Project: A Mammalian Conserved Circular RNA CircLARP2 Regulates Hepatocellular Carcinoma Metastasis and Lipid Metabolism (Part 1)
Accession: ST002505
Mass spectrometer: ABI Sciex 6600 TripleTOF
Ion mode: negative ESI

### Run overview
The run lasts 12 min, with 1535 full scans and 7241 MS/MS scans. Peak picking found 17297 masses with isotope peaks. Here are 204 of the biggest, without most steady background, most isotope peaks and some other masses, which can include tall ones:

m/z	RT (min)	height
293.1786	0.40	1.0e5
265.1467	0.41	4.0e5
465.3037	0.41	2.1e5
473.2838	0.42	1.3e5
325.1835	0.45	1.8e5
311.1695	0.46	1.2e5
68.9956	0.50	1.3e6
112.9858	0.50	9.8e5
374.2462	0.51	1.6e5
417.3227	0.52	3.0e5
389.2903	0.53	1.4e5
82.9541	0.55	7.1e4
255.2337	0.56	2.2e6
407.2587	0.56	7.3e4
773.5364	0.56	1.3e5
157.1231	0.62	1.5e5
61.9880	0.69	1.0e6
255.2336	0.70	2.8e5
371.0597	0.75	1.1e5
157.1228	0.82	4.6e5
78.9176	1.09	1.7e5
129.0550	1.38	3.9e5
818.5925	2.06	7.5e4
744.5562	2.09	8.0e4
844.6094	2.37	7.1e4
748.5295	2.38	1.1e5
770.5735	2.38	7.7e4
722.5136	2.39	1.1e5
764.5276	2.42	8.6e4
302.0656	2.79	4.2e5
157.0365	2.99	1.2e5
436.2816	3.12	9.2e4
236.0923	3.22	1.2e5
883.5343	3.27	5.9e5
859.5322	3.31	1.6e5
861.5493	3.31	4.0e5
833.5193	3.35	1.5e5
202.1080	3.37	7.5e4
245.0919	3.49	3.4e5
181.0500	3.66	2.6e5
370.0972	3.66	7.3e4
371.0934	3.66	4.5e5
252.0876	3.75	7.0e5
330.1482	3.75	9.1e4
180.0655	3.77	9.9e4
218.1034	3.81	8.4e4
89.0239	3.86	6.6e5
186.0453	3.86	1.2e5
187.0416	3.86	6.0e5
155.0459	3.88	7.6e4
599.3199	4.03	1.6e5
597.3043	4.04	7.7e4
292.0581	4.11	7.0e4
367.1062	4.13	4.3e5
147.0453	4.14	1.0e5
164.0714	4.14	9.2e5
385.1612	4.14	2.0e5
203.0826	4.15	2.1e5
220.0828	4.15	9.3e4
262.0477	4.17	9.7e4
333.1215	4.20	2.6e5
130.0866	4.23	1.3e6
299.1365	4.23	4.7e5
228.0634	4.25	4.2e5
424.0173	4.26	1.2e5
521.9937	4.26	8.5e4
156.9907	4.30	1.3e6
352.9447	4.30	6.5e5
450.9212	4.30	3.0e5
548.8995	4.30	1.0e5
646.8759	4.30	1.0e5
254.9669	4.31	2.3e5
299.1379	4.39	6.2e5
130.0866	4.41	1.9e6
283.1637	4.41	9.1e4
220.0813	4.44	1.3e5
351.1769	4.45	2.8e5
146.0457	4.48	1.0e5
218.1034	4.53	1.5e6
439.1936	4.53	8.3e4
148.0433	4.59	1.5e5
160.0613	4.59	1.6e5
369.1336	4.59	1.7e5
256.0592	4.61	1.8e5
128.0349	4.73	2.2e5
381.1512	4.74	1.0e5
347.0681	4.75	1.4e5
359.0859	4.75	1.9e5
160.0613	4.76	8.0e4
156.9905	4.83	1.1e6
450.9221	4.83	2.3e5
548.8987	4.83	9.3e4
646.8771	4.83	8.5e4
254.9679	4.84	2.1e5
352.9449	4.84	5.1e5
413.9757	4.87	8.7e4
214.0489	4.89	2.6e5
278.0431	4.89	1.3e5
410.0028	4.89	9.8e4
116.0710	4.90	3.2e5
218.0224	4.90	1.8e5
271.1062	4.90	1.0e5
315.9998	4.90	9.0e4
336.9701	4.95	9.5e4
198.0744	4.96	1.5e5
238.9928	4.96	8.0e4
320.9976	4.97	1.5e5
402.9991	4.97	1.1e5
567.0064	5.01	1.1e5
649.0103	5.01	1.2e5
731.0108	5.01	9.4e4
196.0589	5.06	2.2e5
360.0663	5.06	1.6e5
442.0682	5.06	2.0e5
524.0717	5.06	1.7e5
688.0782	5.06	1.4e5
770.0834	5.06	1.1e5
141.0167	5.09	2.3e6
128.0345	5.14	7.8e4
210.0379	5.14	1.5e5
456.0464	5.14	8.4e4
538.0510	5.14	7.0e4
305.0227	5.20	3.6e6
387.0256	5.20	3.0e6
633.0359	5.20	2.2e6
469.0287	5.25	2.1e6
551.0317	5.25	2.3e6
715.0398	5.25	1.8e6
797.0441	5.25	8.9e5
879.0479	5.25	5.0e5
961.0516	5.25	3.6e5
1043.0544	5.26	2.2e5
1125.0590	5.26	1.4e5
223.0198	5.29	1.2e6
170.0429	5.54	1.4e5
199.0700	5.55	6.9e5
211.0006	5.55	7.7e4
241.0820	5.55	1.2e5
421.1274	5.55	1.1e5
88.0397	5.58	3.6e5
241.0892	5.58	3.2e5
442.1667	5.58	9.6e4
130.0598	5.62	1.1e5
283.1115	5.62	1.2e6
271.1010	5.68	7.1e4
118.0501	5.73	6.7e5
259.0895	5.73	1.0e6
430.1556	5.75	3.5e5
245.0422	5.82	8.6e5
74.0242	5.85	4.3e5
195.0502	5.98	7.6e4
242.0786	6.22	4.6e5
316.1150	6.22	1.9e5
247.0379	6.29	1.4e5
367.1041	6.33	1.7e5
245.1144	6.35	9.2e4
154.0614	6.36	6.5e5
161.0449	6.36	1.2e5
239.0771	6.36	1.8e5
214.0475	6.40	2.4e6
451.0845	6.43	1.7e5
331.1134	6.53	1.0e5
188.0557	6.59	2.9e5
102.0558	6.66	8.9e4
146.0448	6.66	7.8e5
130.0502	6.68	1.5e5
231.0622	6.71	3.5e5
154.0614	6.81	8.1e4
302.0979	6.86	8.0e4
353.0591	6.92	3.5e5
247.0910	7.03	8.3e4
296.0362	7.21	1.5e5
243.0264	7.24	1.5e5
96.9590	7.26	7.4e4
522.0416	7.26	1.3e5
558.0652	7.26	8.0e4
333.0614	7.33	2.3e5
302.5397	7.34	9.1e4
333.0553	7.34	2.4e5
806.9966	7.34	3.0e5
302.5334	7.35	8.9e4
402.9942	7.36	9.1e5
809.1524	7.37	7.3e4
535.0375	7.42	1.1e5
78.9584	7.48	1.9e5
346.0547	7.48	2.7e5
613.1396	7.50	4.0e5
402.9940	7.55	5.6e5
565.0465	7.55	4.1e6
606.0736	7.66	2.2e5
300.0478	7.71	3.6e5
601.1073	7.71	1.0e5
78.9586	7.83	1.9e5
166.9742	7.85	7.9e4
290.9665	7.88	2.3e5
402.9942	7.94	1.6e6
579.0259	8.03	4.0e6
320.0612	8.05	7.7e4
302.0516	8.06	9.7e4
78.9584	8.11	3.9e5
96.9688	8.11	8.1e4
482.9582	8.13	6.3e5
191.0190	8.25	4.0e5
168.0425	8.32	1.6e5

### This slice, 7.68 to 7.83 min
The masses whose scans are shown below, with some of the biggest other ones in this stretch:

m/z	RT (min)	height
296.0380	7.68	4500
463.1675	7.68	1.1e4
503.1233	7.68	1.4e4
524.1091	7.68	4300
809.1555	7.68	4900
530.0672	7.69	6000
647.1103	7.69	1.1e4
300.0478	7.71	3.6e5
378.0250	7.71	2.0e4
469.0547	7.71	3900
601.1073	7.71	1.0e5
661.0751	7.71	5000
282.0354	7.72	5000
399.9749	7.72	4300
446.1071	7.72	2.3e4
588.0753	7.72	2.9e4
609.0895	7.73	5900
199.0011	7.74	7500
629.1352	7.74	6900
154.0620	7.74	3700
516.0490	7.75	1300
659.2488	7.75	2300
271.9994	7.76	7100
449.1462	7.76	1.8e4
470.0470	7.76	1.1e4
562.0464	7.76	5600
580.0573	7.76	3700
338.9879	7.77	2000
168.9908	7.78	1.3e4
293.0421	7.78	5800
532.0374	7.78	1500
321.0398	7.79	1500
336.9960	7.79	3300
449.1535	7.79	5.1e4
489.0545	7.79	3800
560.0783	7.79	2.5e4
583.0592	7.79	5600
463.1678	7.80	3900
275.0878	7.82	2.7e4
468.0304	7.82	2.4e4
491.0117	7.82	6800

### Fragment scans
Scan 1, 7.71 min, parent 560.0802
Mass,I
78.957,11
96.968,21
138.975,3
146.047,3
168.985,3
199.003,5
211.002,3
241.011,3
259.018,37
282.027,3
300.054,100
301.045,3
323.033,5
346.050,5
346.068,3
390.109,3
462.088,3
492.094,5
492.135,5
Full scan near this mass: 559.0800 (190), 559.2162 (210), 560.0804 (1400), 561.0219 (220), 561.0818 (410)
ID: Ranked ion formulas (unconfirmed): C21H23NO15P- 0.27.

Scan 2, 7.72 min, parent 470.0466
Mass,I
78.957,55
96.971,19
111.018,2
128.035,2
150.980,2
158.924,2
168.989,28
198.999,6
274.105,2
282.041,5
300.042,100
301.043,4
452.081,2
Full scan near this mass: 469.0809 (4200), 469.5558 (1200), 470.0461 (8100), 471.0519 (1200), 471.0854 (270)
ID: Best ion formula, uncertain: C12H18N5O11P2-. Another ion of the same compound would help confirm this.
Assigned peaks:
  96.971 H2O4P-

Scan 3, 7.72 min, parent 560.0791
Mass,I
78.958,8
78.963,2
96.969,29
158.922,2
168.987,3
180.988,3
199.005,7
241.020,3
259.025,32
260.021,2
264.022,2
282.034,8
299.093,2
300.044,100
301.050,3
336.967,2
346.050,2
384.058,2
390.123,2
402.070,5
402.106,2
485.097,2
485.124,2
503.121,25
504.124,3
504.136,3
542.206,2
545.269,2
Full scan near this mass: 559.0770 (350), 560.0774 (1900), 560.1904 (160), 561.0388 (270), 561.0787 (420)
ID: Ranked ion formulas (unconfirmed): C21H23NO15P- 0.27.

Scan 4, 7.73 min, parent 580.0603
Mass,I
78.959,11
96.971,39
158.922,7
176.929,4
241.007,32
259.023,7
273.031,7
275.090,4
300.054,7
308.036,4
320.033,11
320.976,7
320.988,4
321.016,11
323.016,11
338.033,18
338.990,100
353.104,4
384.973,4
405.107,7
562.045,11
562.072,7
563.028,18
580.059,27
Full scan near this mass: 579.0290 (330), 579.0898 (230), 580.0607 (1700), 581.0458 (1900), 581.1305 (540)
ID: Best ion formula, uncertain: C15H24N3O17P2-.
Assigned peaks:
  78.959 O3P-
  96.971 H2O4P-
  562.045 C15H22N3O16P2-
  563.028 C15H21N2O17P2-
  580.059 C15H24N3O17P2- (precursor)

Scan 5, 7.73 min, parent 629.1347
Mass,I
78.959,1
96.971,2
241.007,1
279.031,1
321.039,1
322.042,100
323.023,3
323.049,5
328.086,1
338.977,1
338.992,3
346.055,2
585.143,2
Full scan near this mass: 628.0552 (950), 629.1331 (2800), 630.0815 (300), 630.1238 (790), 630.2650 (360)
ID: Likely formula C20H31N4O17P ([M-H]-, ion C20H30N4O17P-).
Structure candidates for C20H31N4O17P [M-H]-, most likely first:
  0.49 CMP-N-glycoloyl-beta-neuraminic acid, Nc1ccn(C2OC(COP(=O)(O)OC3(C(=O)O)CC(O)C(NC(=O)CO)C(C(O)C(O)CO)O3)C(O)C2O)c(=O)n1
  0.04 Nc1ccn(C2OC(COP(=O)(O)OCC(O)C(O)C3OC(O)(C(=O)O)CC(O)C3NC(=O)CO)C(O)C2O)c(=O)n1
  0.03 CC(=O)NC1C(O)CC(OOP(=O)(O)OCC2OC(n3ccc(N)nc3=O)C(O)C2O)(C(=O)O)OC1C(O)C(O)CO
  0.44 not listed

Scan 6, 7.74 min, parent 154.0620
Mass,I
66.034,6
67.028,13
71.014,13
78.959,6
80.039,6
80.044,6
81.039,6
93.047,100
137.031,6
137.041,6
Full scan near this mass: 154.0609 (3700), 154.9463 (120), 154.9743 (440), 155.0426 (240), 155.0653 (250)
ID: The ion is C6H8N3O2-. A better scan would help confirm this.
Assigned peaks:
  66.034 C4H4N-
  71.014 C3H3O2-
  93.047 C5H5N2-

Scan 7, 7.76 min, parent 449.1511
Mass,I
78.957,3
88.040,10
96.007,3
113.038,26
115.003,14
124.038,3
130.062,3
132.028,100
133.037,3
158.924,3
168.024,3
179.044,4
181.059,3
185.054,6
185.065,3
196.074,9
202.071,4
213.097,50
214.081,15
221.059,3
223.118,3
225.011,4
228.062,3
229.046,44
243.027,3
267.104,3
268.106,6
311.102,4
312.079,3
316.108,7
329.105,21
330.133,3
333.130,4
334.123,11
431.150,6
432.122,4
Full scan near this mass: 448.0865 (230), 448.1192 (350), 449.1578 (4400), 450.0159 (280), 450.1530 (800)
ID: Likely formula C16H26N4O11 ([M-H]-, ion C16H25N4O11-).
Structure candidates for C16H26N4O11 [M-H]-, most likely first:
  0.12 CC(=O)NC1C(NC(=O)CC(N)C(=O)NC(CC(=O)O)C(=O)O)OC(CO)C(O)C1O (in silico)
  0.88 not listed
Assigned peaks:
  88.040 C3H6NO2-
  115.003 C4H3O4-
  202.071 C8H12NO5-
  229.046 C8H9N2O6-
  333.130 C13H21N2O8-
  432.122 C16H22N3O11-

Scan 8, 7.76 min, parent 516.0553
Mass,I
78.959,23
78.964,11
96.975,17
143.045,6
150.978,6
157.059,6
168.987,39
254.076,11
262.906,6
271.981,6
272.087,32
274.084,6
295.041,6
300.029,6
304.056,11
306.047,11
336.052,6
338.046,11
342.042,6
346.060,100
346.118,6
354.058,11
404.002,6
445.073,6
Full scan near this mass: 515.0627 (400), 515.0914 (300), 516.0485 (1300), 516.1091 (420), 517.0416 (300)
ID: Best ion formula, uncertain: C13H20N5O13P2-.

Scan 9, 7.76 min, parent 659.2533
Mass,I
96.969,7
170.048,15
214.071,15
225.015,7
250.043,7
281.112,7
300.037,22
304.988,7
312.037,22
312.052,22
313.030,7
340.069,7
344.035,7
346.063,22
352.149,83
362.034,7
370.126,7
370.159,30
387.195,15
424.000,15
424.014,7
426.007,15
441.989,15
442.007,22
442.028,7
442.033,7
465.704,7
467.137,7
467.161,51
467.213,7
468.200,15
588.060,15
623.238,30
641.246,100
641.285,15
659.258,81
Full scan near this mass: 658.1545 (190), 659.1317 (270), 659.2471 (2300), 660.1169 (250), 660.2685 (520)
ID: Level 4: C30H35F3N8O6 | [M-H]-.
Assigned peaks:
  623.238 C30H30F3N8O4-
  641.246 C30H32F3N8O5-
  659.258 C30H34F3N8O6- (precursor)

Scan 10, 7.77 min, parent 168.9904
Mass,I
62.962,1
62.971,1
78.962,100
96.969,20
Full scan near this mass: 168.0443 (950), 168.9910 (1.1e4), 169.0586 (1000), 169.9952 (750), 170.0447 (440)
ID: The ion is C3H6O6P-. Much of the strong signal is not assigned to this ion.

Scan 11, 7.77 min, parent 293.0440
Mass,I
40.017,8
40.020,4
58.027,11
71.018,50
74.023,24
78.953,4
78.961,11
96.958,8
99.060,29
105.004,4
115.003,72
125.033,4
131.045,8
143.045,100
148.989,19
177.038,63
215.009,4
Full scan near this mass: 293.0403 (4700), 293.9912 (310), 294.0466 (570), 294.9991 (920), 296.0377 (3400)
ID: Likely formula C9H14N2O7S ([M-H]-, ion C9H13N2O7S-). A better scan would help confirm this.
Structure candidates for C9H14N2O7S [M-H]-, most likely first:
  0.18 NC(CSC(CC(=O)O)C(=O)O)C(=O)NCC(=O)O (in silico)
  0.82 not listed
Assigned peaks:
  74.023 C2H4NO2-
  115.003 C4H3O4-
  143.045 C5H7N2O3-

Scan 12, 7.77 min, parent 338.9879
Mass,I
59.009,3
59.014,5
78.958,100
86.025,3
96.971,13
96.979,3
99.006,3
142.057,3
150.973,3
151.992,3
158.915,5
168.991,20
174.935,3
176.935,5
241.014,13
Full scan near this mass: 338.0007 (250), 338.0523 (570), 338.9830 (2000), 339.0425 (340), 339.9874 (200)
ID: The ion is C6H13O12P2-.
Assigned peaks:
  59.014 C2H3O2-
  78.958 O3P-
  96.971 H2O4P-
  168.991 C3H6O6P-

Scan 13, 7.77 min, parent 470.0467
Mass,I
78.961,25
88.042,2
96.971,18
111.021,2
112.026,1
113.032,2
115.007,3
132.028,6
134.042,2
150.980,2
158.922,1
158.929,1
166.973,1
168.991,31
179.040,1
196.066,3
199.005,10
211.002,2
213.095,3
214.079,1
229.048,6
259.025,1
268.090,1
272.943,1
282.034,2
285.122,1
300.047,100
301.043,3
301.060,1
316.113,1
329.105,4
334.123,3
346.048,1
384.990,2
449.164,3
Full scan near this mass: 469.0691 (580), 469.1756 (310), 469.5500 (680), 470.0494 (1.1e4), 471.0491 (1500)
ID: Best ion formula, uncertain: C12H18N5O11P2-. Another ion of the same compound would help confirm this.
Assigned peaks:
  96.971 H2O4P-

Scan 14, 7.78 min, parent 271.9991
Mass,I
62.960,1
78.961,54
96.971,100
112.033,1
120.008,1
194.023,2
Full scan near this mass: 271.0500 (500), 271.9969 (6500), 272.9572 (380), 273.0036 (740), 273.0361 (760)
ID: Likely formula C6H12NO7PS ([M-H]-, ion C6H11NO7PS-).
Assigned peaks:
  96.971 H2O4P-

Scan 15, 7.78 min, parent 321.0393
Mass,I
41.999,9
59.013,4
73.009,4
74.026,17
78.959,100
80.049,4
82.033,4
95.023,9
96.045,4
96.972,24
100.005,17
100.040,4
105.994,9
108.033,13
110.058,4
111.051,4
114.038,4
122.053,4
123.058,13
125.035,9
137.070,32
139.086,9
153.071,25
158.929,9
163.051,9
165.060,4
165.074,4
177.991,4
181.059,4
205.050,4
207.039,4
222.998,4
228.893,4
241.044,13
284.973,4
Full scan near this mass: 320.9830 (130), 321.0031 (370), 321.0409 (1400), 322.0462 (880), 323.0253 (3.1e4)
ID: Fragments with one fitting formula: 100.005 C3H2NO3-, 74.026 C2H4NO2-.

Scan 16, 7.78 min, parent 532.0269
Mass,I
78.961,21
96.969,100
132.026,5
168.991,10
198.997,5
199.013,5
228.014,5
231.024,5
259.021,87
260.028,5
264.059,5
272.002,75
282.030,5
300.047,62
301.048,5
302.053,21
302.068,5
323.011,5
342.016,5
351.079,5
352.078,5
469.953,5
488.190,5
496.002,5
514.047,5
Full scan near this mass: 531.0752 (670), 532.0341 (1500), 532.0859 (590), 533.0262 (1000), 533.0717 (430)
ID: Ranked ion formulas (unconfirmed): C15H20NO16P2- 0.12.

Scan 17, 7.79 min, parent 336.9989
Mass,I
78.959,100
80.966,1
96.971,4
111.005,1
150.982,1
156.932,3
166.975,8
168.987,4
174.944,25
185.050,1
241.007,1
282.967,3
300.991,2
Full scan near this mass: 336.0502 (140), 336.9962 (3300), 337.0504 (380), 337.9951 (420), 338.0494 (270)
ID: Reads as inorganic or metal-containing ion.

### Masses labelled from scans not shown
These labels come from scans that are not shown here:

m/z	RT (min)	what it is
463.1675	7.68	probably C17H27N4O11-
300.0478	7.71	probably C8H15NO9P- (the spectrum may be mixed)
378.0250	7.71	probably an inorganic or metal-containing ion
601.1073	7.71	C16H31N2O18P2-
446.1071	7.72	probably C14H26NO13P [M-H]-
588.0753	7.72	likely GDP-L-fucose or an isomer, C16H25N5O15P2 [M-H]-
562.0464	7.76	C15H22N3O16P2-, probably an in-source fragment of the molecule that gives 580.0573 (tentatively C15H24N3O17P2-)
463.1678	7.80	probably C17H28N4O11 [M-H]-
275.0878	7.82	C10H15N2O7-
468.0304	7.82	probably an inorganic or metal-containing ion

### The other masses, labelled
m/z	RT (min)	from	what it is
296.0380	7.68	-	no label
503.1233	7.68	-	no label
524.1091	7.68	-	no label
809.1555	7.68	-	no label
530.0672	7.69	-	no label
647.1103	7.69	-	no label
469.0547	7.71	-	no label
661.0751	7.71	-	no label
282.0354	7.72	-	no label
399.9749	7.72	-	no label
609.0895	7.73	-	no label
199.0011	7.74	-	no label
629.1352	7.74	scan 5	probably C20H31N4O17P [M-H]-
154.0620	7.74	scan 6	probably C6H8N3O2-
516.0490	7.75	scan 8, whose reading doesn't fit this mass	no label
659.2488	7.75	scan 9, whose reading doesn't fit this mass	no label
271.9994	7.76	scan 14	probably C6H12NO7PS [M-H]-
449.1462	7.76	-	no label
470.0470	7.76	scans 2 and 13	tentatively C12H18N5O11P2-
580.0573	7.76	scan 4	tentatively C15H24N3O17P2-
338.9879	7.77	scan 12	C6H13O12P2-
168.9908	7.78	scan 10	probably C3H6O6P- (the spectrum may be mixed)
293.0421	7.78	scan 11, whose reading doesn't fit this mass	no label
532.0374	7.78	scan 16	no label
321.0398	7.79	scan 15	no label
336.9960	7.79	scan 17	probably an inorganic or metal-containing ion
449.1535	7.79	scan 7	probably C16H26N4O11 [M-H]-
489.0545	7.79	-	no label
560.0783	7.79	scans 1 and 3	no label
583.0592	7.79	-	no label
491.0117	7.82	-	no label